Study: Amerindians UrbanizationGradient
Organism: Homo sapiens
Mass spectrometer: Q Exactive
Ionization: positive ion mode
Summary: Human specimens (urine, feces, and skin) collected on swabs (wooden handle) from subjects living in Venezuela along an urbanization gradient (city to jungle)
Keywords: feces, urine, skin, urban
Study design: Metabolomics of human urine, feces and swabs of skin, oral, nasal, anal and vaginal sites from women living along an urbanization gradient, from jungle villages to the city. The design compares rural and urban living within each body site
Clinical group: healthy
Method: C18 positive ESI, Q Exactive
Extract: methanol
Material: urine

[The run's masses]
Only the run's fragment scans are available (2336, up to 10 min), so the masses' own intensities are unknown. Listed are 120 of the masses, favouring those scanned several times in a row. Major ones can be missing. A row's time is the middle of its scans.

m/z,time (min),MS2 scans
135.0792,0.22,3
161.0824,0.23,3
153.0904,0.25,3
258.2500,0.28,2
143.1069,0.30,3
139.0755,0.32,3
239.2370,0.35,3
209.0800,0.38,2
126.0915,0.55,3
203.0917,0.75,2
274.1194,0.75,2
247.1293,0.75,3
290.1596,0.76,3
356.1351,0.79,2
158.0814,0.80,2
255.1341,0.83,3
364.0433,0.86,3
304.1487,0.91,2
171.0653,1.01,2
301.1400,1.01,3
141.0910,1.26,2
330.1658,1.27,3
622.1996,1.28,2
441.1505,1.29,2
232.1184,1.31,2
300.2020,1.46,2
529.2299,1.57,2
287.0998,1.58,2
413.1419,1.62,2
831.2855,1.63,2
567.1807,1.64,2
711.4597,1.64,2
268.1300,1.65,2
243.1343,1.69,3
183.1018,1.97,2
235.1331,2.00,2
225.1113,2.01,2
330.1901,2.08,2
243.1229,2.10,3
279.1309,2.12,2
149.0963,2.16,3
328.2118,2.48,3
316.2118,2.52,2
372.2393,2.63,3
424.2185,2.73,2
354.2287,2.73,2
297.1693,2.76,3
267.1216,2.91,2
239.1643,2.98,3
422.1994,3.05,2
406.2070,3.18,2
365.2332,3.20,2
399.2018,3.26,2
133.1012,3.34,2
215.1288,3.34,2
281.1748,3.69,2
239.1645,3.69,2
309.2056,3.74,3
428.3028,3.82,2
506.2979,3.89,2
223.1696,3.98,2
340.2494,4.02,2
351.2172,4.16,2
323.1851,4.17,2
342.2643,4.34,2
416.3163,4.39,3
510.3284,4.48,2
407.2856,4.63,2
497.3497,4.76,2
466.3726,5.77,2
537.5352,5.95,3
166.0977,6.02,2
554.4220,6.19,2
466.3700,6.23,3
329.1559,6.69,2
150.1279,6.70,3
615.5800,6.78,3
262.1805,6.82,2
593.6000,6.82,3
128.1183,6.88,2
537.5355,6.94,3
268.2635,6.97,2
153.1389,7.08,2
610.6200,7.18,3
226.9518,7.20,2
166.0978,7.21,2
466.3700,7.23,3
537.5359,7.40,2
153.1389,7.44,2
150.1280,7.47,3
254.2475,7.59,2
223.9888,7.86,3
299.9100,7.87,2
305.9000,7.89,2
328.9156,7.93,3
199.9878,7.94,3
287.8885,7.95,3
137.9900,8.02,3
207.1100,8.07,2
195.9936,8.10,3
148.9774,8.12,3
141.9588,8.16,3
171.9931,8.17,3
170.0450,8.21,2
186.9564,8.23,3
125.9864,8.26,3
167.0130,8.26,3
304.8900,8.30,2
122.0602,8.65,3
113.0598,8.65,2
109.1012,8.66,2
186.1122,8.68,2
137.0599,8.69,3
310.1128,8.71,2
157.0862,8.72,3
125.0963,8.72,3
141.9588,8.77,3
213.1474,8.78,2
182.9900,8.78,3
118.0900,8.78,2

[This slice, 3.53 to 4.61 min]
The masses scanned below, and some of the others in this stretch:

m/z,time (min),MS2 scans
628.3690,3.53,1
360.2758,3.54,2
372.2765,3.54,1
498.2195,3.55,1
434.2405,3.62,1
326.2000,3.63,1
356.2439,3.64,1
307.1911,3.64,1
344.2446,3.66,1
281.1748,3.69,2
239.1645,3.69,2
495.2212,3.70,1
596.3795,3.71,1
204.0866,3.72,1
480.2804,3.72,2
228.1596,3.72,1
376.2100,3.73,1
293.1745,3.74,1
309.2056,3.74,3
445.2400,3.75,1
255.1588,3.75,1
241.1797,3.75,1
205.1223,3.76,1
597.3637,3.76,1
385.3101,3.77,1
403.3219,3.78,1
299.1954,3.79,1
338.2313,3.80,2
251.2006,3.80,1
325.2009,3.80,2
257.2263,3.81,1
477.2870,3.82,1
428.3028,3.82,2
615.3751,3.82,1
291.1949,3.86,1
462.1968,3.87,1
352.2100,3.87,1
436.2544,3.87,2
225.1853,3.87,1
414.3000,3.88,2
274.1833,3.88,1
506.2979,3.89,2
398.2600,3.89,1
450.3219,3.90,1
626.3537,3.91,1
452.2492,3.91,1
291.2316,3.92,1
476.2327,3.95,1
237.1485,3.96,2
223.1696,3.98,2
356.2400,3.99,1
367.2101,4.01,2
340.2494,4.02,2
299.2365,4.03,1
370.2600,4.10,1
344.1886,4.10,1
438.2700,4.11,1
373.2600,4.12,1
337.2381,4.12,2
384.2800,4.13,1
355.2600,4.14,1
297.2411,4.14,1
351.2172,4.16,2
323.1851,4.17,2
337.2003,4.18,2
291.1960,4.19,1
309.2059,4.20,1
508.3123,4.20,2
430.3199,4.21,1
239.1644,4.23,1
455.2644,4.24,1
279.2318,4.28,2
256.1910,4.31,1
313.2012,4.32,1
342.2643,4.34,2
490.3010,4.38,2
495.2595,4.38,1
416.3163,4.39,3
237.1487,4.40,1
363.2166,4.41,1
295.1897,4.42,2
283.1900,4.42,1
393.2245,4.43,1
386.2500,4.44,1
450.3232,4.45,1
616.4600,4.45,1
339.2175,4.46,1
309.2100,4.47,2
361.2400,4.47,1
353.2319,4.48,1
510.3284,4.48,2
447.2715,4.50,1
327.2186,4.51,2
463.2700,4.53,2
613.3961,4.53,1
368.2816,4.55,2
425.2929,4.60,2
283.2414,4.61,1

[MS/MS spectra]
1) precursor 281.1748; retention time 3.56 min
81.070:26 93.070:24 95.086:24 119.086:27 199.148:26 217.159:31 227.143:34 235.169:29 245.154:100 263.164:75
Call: Ion formula C16H25O4+; adduct and structure open. (p = 1.00).
Assigned peaks: 263.164 C16H23O3+ (loss of H2O) | 245.154 C16H21O2+ (loss of 2 H2O) | 235.169 C15H23O2+ (loss of CH2O2) | 227.143 C16H19O+ (loss of 3 H2O) | 217.159 C15H21O+ (loss of CH2O2 + H2O) | 199.148 C15H19+ | 119.086 C9H11+ (loss of C7H14O4) | 95.086 C7H11+ (loss of C9H14O4) | 93.070 C7H9+ (loss of C9H16O4) | 81.070 C6H9+
Ranked candidates for C16H24O4 [M+H]+: CC1CCCC=CC2CC(O)CC2C(O)C=CC(=O)O1 (0.18) | none of these (0.82)

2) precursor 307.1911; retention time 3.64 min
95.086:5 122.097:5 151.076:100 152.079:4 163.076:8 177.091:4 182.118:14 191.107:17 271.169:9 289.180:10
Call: Ion formula C18H27O4+; adduct and structure open. (p = 1.00).
Assigned peaks: 289.180 C18H25O3+ (loss of H2O) | 271.169 C18H23O2+ (loss of 2 H2O) | 191.107 C12H15O2+ (loss of C6H12O2) | 177.091 C11H13O2+ (loss of C7H14O2) | 163.076 C10H11O2+ (loss of C8H16O2) | 151.076 C9H11O2+ (loss of C9H16O2) | 95.086 C7H11+

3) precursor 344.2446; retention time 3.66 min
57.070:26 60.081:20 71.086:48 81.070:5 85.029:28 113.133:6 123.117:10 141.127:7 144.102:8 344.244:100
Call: acylcarnitine; CAR 11:1;O; C18H33NO5; [M+H]+.
Assigned peaks: 344.244 C18H34NO5+ precursor | 144.102 C7H14NO2+ | 141.127 C9H17O+ | 123.117 C9H15+ | 113.133 C8H17+ | 85.029 C4H5O2+ | 81.070 C6H9+ | 71.086 C5H11+ | 60.081 C3H10N+ | 57.070 C4H9+

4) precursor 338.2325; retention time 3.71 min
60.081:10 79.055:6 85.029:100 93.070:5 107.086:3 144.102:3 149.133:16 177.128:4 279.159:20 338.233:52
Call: [M+H]+ of CAR 12:3, C19H31NO4 (rule-based lipid annotation).
Assigned peaks: 338.233 C19H32NO4+ precursor | 279.159 C16H23O4+ (loss of C3H9N) | 149.133 C11H17+ (loss of C8H15NO4) | 93.070 C7H9+ | 85.029 C4H5O2+ | 79.055 C6H7+ | 60.081 C3H10N+

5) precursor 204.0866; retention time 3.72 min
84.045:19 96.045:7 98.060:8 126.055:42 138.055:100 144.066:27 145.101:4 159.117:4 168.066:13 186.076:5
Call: Ion formula C8H14NO5+; adduct and structure open. (p = 1.00). Likely class: Organooxygen compounds.
Assigned peaks: 186.076 C8H12NO4+ (loss of H2O) | 168.066 C8H10NO3+ (loss of 2 H2O) | 144.066 C6H10NO3+ (loss of C2H4O2) | 138.055 C7H8NO2+ | 126.055 C6H8NO2+ (loss of C2H6O3) | 98.060 C5H8NO+ (loss of C3H6O4) | 96.045 C5H6NO+ (loss of C3H8O4) | 84.045 C4H6NO+ (loss of C4H8O4)

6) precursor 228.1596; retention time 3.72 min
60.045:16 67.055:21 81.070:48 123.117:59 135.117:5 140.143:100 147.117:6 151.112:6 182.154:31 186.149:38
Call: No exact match. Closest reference: 1-acetamido-4-methylcyclohexane-1-carboxylic acid, CC(=O)NC1(C(=O)O)CCC(C)CC1 ([M+H]+ 200.1281), shifted by +28.0313 (+C2H4). Ion C12H22NO3+, neutral C12H21NO3. The formula is firmer than the structure.
Assigned peaks: 186.149 C10H20NO2+ (loss of C2H2O) | 182.154 C11H20NO+ (loss of CH2O2) | 140.143 C9H18N+ (loss of C3H4O3) | 123.117 C9H15+ (loss of C3H7NO3) | 81.070 C6H9+ (loss of C6H13NO3) | 67.055 C5H7+ (loss of C7H15NO3) | 60.045 C2H6NO+ (loss of C10H16O2)

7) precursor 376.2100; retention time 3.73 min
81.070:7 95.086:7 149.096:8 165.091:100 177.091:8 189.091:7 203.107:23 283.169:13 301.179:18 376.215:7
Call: Ion formula C21H30NO5+; adduct and structure open. (p = 0.96).
Assigned peaks: 376.215 C21H30NO5+ precursor | 301.179 C19H25O3+ (loss of C2H5NO2) | 283.169 C19H23O2+ (loss of C2H7NO3) | 203.107 C13H15O2+ (loss of C8H15NO3) | 189.091 C12H13O2+ (loss of C9H17NO3) | 177.091 C11H13O2+ (loss of C10H17NO3) | 165.091 C10H13O2+ | 149.096 C10H13O+ | 95.086 C7H11+ | 81.070 C6H9+

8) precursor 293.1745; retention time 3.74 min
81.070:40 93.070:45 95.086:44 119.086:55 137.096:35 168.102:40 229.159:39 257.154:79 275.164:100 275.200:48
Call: Ion formula C17H25O4+; adduct and structure open. (p = 0.99).
Assigned peaks: 275.164 C17H23O3+ (loss of H2O) | 257.154 C17H21O2+ (loss of 2 H2O) | 229.159 C16H21O+ (loss of CH2O2 + H2O) | 137.096 C9H13O+ (loss of C8H12O3) | 119.086 C9H11+ (loss of C8H14O4) | 95.086 C7H11+ (loss of C10H14O4) | 93.070 C7H9+ | 81.070 C6H9+

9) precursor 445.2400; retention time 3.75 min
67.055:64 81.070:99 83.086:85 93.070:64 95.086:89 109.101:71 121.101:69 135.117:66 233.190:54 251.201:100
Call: Ion formula C22H37O9+; adduct and structure open. (p = 0.96).
Assigned peaks: 251.201 C16H27O2+ (loss of C6H10O7) | 233.190 C16H25O+ | 135.117 C10H15+ | 121.101 C9H13+ | 109.101 C8H13+ | 95.086 C7H11+ | 93.070 C7H9+ | 83.086 C6H11+ | 81.070 C6H9+ | 67.055 C5H7+

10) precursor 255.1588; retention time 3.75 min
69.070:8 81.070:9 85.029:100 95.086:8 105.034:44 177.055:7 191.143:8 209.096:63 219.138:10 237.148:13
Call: Ion formula C14H23O4+; adduct and structure open. (p = 0.91).
Assigned peaks: 237.148 C14H21O3+ (loss of H2O) | 219.138 C14H19O2+ (loss of 2 H2O) | 191.143 C13H19O+ (loss of CH2O2 + H2O) | 105.034 C7H5O+ | 95.086 C7H11+ (loss of C7H12O4) | 85.029 C4H5O2+ (loss of C10H18O2) | 81.070 C6H9+ (loss of C8H14O4) | 69.070 C5H9+ (loss of C9H14O4)

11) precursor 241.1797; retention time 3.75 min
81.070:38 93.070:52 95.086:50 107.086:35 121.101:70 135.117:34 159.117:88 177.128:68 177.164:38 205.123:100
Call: Ion C14H25O3+, likely [M+H]+ of C14H24O3; structure open. (p = 0.72).
Assigned peaks: 177.164 C13H21+ (loss of CH2O2 + H2O) | 177.128 C12H17O+ | 159.117 C12H15+ | 135.117 C10H15+ (loss of C4H10O3) | 121.101 C9H13+ (loss of C5H12O3) | 107.086 C8H11+ (loss of C6H14O3) | 95.086 C7H11+ (loss of C7H14O3) | 93.070 C7H9+ (loss of C7H16O3) | 81.070 C6H9+ (loss of C8H16O3)

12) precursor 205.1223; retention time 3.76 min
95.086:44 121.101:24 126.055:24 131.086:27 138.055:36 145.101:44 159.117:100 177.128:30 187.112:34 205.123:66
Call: Ion formula C13H17O2+; adduct and structure open. (p = 1.00).
Assigned peaks: 205.123 C13H17O2+ precursor | 187.112 C13H15O+ (loss of H2O) | 177.128 C12H17O+ (loss of CO) | 159.117 C12H15+ (loss of CH2O2) | 145.101 C11H13+ (loss of C2H4O2) | 131.086 C10H11+ (loss of C3H6O2) | 121.101 C9H13+ (loss of C4H4O2) | 95.086 C7H11+ (loss of C6H6O2)

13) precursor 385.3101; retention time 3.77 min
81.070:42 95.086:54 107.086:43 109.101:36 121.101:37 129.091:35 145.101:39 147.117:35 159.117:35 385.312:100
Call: Ion formula C26H41O2+; adduct and structure open. (p = 1.00). Likely class: Steroids and steroid derivatives.
Assigned peaks: 385.312 C26H41O2+ precursor | 159.117 C12H15+ | 147.117 C11H15+ | 145.101 C11H13+ | 129.091 C7H13O2+ | 121.101 C9H13+ | 109.101 C8H13+ | 107.086 C8H11+ | 95.086 C7H11+ | 81.070 C6H9+

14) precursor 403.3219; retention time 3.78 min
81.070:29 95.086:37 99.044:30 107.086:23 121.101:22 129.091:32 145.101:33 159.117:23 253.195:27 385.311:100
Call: Ion formula C26H43O3+; adduct and structure open. (p = 1.00). Likely class: Steroids and steroid derivatives.
Assigned peaks: 385.311 C26H41O2+ (loss of H2O) | 159.117 C12H15+ | 145.101 C11H13+ | 129.091 C7H13O2+ | 121.101 C9H13+ | 107.086 C8H11+ | 99.044 C5H7O2+ | 95.086 C7H11+ | 81.070 C6H9+

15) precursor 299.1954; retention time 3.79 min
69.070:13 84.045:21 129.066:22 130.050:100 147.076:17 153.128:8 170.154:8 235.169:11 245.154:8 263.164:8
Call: Ion formula C15H27N2O4+; adduct and structure open. (p = 1.00). Likely class: Carboxylic acids and derivatives.
Assigned peaks: 170.154 C10H20NO+ (loss of C5H7NO3) | 153.128 C10H17O+ (loss of C5H10N2O3) | 147.076 C5H11N2O3+ (loss of C10H16O) | 130.050 C5H8NO3+ (loss of C10H19NO) | 129.066 C5H9N2O2+ (loss of C10H18O2) | 84.045 C4H6NO+ | 69.070 C5H9+

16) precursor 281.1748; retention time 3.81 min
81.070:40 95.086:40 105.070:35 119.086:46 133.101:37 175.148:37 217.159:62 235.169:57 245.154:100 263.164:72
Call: Ion C16H25O4+, likely [M+H]+ of C16H24O4; structure open. (p = 0.92).
Assigned peaks: 263.164 C16H23O3+ (loss of H2O) | 245.154 C16H21O2+ (loss of 2 H2O) | 235.169 C15H23O2+ (loss of CH2O2) | 217.159 C15H21O+ (loss of CH2O2 + H2O) | 175.148 C13H19+ (loss of C3H6O4) | 133.101 C10H13+ (loss of C6H12O4) | 119.086 C9H11+ (loss of C7H14O4) | 105.070 C8H9+ (loss of C8H16O4) | 95.086 C7H11+ (loss of C9H14O4) | 81.070 C6H9+
Ranked candidates for C16H24O4 [M+H]+: CC1CCCC=CC2CC(O)CC2C(O)C=CC(=O)O1 (0.23) | CC12CCC3C(C)(C(=O)O)CCCC3(C)C1CC(=O)O2 (0.03) | none of these (0.74)

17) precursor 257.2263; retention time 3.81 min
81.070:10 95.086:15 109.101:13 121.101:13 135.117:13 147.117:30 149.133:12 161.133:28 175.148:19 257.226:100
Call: Ion formula C19H29+; adduct and structure open. (p = 1.00). Likely class: Steroids and steroid derivatives.
Assigned peaks: 257.226 C19H29+ precursor | 175.148 C13H19+ (loss of C6H10) | 161.133 C12H17+ (loss of C7H12) | 149.133 C11H17+ (loss of C8H12) | 147.117 C11H15+ (loss of C8H14) | 135.117 C10H15+ (loss of C9H14) | 121.101 C9H13+ (loss of C10H16) | 109.101 C8H13+ (loss of C11H16) | 95.086 C7H11+ (loss of C12H18) | 81.070 C6H9+ (loss of C13H20)

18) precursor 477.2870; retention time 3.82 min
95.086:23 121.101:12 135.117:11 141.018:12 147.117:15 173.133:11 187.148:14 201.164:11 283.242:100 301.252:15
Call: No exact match. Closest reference: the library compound, CC(C(=O)Oc1coc(CO)cc1=O)C1CCC2C3CCC4CC(O)CCC4(C)C3CC(O)C12C ([M+H]+ 489.2847), shifted by -12.0000 (-C). So [M+H]+ of C27H40O7. The formula is firmer than the structure.
Assigned peaks: 301.252 C21H33O+ (loss of C6H8O6) | 283.242 C21H31+ (loss of C6H10O7) | 201.164 C15H21+ | 187.148 C14H19+ | 173.133 C13H17+ | 147.117 C11H15+ | 135.117 C10H15+ | 121.101 C9H13+ | 95.086 C7H11+

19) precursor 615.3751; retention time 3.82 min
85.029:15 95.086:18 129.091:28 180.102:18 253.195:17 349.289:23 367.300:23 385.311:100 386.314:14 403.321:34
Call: Ion C32H55O11+, likely [M+H]+ of C32H54O11; structure open. (p = 0.93). Likely class: Steroids and steroid derivatives.
Assigned peaks: 403.321 C26H43O3+ | 385.311 C26H41O2+ | 253.195 C19H25+ | 129.091 C7H13O2+ | 95.086 C7H11+ | 85.029 C4H5O2+

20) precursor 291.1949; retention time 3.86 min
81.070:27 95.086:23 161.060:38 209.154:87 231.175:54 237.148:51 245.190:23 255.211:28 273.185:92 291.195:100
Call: Ion formula C18H27O3+; adduct and structure open. (p = 1.00).
Assigned peaks: 291.195 C18H27O3+ precursor | 273.185 C18H25O2+ (loss of H2O) | 245.190 C17H25O+ (loss of CH2O2) | 237.148 C14H21O3+ (loss of C4H6) | 231.175 C16H23O+ (loss of C2H4O2) | 209.154 C13H21O2+ (loss of C5H6O) | 161.060 C10H9O2+ (loss of C8H18O) | 95.086 C7H11+ (loss of C11H16O3) | 81.070 C6H9+

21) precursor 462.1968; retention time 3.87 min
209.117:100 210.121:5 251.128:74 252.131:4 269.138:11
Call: Ion C20H32NO11+, likely [M+NH4]+ of C20H28O11; structure open. (p = 0.99).
Assigned peaks: 269.138 C14H21O5+ (loss of C6H11NO6) | 251.128 C14H19O4+ | 209.117 C12H17O3+

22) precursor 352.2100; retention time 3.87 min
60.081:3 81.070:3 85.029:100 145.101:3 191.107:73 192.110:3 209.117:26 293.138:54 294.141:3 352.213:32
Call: Ion formula C19H30NO5+; adduct and structure open. (p = 0.98).
Assigned peaks: 352.213 C19H30NO5+ precursor | 293.138 C16H21O5+ (loss of C3H9N) | 209.117 C12H17O3+ (loss of C7H13NO2) | 191.107 C12H15O2+ (loss of C7H15NO3) | 85.029 C4H5O2+

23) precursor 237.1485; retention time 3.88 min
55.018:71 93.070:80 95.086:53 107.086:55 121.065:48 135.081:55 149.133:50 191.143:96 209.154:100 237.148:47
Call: Ion formula C14H21O3+; adduct and structure open. (p = 1.00).
Assigned peaks: 237.148 C14H21O3+ precursor | 209.154 C13H21O2+ (loss of CO) | 191.143 C13H19O+ (loss of CH2O2) | 149.133 C11H17+ (loss of C3H4O3) | 135.081 C9H11O+ (loss of C5H10O2) | 121.065 C8H9O+ (loss of C6H12O2) | 107.086 C8H11+ (loss of C6H10O3) | 95.086 C7H11+ (loss of C7H10O3) | 93.070 C7H9+ (loss of C7H12O3) | 55.018 C3H3O+ (loss of C11H18O2)

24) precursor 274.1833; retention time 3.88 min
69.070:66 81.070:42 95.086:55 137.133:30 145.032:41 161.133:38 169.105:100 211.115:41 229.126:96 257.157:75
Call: Ion formula C14H28NO2S+; adduct and structure open. (p = 0.93).
Assigned peaks: 257.157 C14H25O2S+ (loss of NH3) | 229.126 C12H21O2S+ (loss of C2H7N) | 211.115 C12H19OS+ | 169.105 C10H17S+ (loss of C4H11NO2) | 161.133 C12H17+ | 145.032 C6H9O2S+ (loss of C8H19N) | 137.133 C10H17+ (loss of C4H11NO2S) | 95.086 C7H11+ (loss of C7H17NO2S) | 81.070 C6H9+ (loss of C8H19NO2S) | 69.070 C5H9+

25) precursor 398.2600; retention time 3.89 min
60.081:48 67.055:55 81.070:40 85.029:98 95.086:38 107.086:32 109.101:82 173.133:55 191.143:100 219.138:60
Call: Fragments with one fitting formula: 173.133 C13H17+, 109.101 C8H13+, 107.086 C8H11+, 95.086 C7H11+, 85.029 C4H5O2+, 81.070 C6H9+, 67.055 C5H7+, 60.081 C3H10N+. Formula: undetermined. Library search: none.

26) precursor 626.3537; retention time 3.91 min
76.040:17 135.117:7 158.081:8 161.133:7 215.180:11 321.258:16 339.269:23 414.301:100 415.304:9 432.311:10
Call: Ion C32H52NO11+, likely [M+H]+ of C32H51NO11; structure open. (p = 0.97). Likely class: Steroids and steroid derivatives.
Assigned peaks: 432.311 C26H42NO4+ (loss of C6H10O7) | 414.301 C26H40NO3+ | 339.269 C24H35O+ | 321.258 C24H33+ | 215.180 C16H23+ | 161.133 C12H17+ | 158.081 C7H12NO3+ | 135.117 C10H15+ | 76.040 C2H6NO2+
Ranked candidates for C32H51NO11 [M+H]+: Glycochenodeoxycholic acid 3-glucuronide, CC(CCC(=O)NCC(=O)O)C1CCC2C3C(O)CC4CC(OC5OC(C(=O)O)C(O)C(O)C5O)CCC4(C)C3CCC12C (0.17) | CC(CCC(=O)NCC(=O)O)C1CCC2C3CCC4CC(OC5OC(C(=O)O)C(O)C(O)C5O)CCC4(C)C3CC(O)C12C (in silico) (0.12) | none of these (0.71)

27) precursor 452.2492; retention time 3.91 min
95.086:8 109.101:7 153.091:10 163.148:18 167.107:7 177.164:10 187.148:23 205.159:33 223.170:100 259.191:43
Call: Ion C20H38NO10+, likely [M+NH4]+ of C20H34O10; structure open. (p = 0.99). Likely class: Fatty Acyls.
Assigned peaks: 259.191 C14H27O4+ (loss of C6H11NO6) | 223.170 C14H23O2+ | 205.159 C14H21O+ | 187.148 C14H19+ | 177.164 C13H21+ | 167.107 C10H15O2+ | 163.148 C12H19+ | 153.091 C9H13O2+ | 109.101 C8H13+ | 95.086 C7H11+

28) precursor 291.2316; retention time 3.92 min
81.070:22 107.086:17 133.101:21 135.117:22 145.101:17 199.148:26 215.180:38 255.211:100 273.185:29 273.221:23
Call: Ion formula C19H31O2+; adduct and structure open. (p = 1.00). Likely class: Steroids and steroid derivatives.
Assigned peaks: 273.221 C19H29O+ (loss of H2O) | 255.211 C19H27+ (loss of 2 H2O) | 215.180 C16H23+ (loss of C3H8O2) | 145.101 C11H13+ (loss of C8H18O2) | 135.117 C10H15+ (loss of C9H16O2) | 133.101 C10H13+ (loss of C9H18O2) | 107.086 C8H11+ (loss of C11H20O2) | 81.070 C6H9+

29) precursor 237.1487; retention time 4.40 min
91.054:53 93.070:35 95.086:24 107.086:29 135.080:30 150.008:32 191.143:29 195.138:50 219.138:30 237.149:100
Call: Ion formula C14H21O3+; adduct and structure open. (p = 1.00).
Assigned peaks: 237.149 C14H21O3+ precursor | 219.138 C14H19O2+ (loss of H2O) | 195.138 C12H19O2+ (loss of C2H2O) | 191.143 C13H19O+ (loss of CH2O2) | 135.080 C9H11O+ (loss of C5H10O2) | 107.086 C8H11+ (loss of C6H10O3) | 95.086 C7H11+ (loss of C7H10O3) | 93.070 C7H9+ (loss of C7H12O3) | 91.054 C7H7+ (loss of C7H14O3)

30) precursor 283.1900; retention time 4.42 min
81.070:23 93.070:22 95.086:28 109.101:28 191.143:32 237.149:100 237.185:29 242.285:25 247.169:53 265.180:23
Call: Ion formula C16H27O4+; adduct and structure open. (p = 0.98).
Assigned peaks: 265.180 C16H25O3+ (loss of H2O) | 247.169 C16H23O2+ (loss of 2 H2O) | 237.185 C15H25O2+ (loss of CH2O2) | 237.149 C14H21O3+ (loss of C2H6O) | 191.143 C13H19O+ (loss of C3H8O3) | 109.101 C8H13+ (loss of C8H14O4) | 95.086 C7H11+ (loss of C9H16O4) | 93.070 C7H9+ (loss of C9H18O4) | 81.070 C6H9+

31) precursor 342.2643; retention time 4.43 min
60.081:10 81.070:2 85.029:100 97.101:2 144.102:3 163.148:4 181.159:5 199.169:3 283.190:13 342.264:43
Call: [M+H]+ of CAR 12:1, C19H35NO4 (rule-based lipid annotation).
Assigned peaks: 342.264 C19H36NO4+ precursor | 283.190 C16H27O4+ (loss of C3H9N) | 181.159 C12H21O+ (loss of C7H15NO3) | 163.148 C12H19+ (loss of C7H17NO4) | 85.029 C4H5O2+ | 60.081 C3H10N+

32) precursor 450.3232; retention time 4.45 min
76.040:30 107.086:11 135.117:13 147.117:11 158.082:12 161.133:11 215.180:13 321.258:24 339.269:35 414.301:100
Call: [M+H]+ of C26H43NO5: Glycoursodeoxycholic acid, CC(CCC(=O)NCC(=O)O)C1CCC2C3C(O)CC4CC(O)CCC4(C)C3CCC12C, or an isomer much like it. (p = 0.97). Likely class: Steroids and steroid derivatives.
Assigned peaks: 414.301 C26H40NO3+ (loss of 2 H2O) | 339.269 C24H35O+ | 321.258 C24H33+ | 215.180 C16H23+ | 161.133 C12H17+ | 158.082 C7H12NO3+ | 147.117 C11H15+ | 135.117 C10H15+ | 107.086 C8H11+ | 76.040 C2H6NO2+

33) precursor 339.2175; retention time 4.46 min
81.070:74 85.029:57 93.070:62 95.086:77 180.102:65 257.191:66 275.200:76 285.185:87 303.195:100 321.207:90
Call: Ion formula C19H31O5+; adduct and structure open. (p = 0.95).
Assigned peaks: 321.207 C19H29O4+ (loss of H2O) | 303.195 C19H27O3+ (loss of 2 H2O) | 285.185 C19H25O2+ (loss of 3 H2O) | 275.200 C18H27O2+ (loss of CH2O2 + H2O) | 257.191 C18H25O+ | 95.086 C7H11+ | 93.070 C7H9+ | 85.029 C4H5O2+ | 81.070 C6H9+

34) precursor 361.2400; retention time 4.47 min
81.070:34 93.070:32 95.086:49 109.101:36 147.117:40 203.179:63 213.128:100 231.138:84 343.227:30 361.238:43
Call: Ion formula C22H33O4+; adduct and structure open. (p = 0.99).
Assigned peaks: 361.238 C22H33O4+ precursor | 343.227 C22H31O3+ (loss of H2O) | 231.138 C15H19O2+ (loss of C7H14O2) | 213.128 C15H17O+ (loss of C7H16O3) | 203.179 C15H23+ (loss of C7H10O4) | 147.117 C11H15+ | 109.101 C8H13+ | 95.086 C7H11+ | 93.070 C7H9+ | 81.070 C6H9+

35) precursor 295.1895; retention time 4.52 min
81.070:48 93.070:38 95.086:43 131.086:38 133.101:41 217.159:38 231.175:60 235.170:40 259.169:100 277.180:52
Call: Ion formula C17H27O4+; adduct and structure open. (p = 0.96).
Assigned peaks: 277.180 C17H25O3+ (loss of H2O) | 259.169 C17H23O2+ (loss of 2 H2O) | 235.170 C15H23O2+ (loss of C2H4O2) | 231.175 C16H23O+ (loss of CH2O2 + H2O) | 217.159 C15H21O+ (loss of C2H6O3) | 133.101 C10H13+ (loss of C7H14O4) | 131.086 C10H11+ (loss of C7H16O4) | 95.086 C7H11+ | 93.070 C7H9+ | 81.070 C6H9+

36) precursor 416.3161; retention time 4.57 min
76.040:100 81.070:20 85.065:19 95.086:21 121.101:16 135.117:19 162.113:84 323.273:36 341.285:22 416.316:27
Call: Ion formula C26H42NO3+; adduct and structure open. (p = 1.00). Likely class: Steroids and steroid derivatives.
Assigned peaks: 416.316 C26H42NO3+ precursor | 341.285 C24H37O+ (loss of C2H5NO2) | 323.273 C24H35+ (loss of C2H7NO3) | 162.113 C7H16NO3+ | 135.117 C10H15+ | 121.101 C9H13+ | 95.086 C7H11+ | 85.065 C5H9O+ | 81.070 C6H9+ | 76.040 C2H6NO2+

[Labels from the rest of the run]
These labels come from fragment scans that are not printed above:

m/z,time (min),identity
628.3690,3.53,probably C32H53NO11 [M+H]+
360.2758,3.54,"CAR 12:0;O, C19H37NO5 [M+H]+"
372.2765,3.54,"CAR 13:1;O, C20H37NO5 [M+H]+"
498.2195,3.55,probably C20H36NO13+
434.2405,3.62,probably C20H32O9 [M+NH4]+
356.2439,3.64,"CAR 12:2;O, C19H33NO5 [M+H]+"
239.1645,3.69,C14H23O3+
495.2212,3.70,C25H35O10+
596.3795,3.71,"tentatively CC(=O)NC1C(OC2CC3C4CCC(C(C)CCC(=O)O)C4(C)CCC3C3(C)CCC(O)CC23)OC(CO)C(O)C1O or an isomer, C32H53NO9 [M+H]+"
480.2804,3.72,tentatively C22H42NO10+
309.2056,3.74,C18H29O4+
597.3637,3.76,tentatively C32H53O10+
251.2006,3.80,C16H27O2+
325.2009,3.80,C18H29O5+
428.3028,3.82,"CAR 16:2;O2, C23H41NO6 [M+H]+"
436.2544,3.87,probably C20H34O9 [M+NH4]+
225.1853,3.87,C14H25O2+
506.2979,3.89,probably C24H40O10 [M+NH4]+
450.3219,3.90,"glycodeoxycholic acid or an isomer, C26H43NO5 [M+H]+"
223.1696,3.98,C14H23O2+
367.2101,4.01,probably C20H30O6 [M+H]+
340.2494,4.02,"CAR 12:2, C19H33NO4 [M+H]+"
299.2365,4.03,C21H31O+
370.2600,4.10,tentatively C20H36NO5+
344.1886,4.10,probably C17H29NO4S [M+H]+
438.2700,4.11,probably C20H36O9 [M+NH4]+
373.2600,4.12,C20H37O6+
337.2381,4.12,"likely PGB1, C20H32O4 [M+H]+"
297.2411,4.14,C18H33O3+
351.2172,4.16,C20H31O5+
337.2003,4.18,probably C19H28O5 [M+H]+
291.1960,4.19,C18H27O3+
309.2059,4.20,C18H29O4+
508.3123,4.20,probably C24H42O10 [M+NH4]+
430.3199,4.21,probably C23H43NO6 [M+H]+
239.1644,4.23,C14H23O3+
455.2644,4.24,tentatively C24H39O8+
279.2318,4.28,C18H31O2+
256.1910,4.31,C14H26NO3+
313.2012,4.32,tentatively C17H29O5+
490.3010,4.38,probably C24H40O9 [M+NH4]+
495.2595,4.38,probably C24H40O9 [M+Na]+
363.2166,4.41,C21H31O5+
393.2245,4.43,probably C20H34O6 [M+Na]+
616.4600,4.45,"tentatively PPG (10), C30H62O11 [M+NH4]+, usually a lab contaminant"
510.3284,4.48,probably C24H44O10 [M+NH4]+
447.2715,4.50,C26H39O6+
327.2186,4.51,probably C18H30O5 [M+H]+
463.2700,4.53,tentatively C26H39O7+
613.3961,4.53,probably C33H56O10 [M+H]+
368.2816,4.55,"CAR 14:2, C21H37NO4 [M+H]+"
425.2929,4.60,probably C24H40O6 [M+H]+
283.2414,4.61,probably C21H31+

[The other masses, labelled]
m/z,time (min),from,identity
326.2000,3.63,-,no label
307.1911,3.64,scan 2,C18H27O4+
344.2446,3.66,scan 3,"CAR 11:1;O, C18H33NO5 [M+H]+"
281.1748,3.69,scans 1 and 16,probably C16H24O4 [M+H]+
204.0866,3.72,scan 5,C8H14NO5+
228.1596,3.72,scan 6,probably C12H21NO3 [M+H]+
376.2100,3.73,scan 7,C21H30NO5+
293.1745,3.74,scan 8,C17H25O4+
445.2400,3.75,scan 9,C22H37O9+
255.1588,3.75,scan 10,C14H23O4+
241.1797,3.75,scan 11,probably C14H24O3 [M+H]+
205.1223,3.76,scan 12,C13H17O2+
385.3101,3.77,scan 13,C26H41O2+
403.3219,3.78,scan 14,C26H43O3+
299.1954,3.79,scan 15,C15H27N2O4+
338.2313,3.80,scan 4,"CAR 12:3, C19H31NO4 [M+H]+"
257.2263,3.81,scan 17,C19H29+
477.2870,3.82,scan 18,probably C27H40O7 [M+H]+
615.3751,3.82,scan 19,probably C32H54O11 [M+H]+
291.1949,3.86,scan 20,C18H27O3+
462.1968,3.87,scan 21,probably C20H28O11 [M+NH4]+
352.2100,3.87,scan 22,C19H30NO5+
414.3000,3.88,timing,probably [M+H-2H2O]+ of the molecule that gives 450.3219 (glycodeoxycholic acid or an isomer)
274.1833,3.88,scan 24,C14H28NO2S+
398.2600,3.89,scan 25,no label
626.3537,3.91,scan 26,probably C32H51NO11 [M+H]+
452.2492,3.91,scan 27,probably C20H34O10 [M+NH4]+
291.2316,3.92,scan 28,C19H31O2+
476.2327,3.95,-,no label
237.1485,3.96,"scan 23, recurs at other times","C14H21O3+ (perhaps background, or a peak's tail)"
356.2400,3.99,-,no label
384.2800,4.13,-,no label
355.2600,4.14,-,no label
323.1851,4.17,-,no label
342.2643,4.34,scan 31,"CAR 12:1, C19H35NO4 [M+H]+"
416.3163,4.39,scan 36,C26H42NO3+
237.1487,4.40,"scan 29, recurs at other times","C14H21O3+ (perhaps background, or a peak's tail)"
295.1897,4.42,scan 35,C17H27O4+
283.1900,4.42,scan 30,C16H27O4+
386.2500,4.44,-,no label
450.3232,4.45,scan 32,"Glycoursodeoxycholic acid or an isomer, C26H43NO5 [M+H]+"
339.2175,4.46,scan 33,C19H31O5+
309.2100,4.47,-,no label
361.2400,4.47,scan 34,C22H33O4+
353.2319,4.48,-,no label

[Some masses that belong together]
- At 3.90 min, 2 masses probably come from one molecule, glycodeoxycholic acid or an isomer (C26H43NO5): 450.3219 [M+H]+ and 414.3000 [M+H-2H2O]+.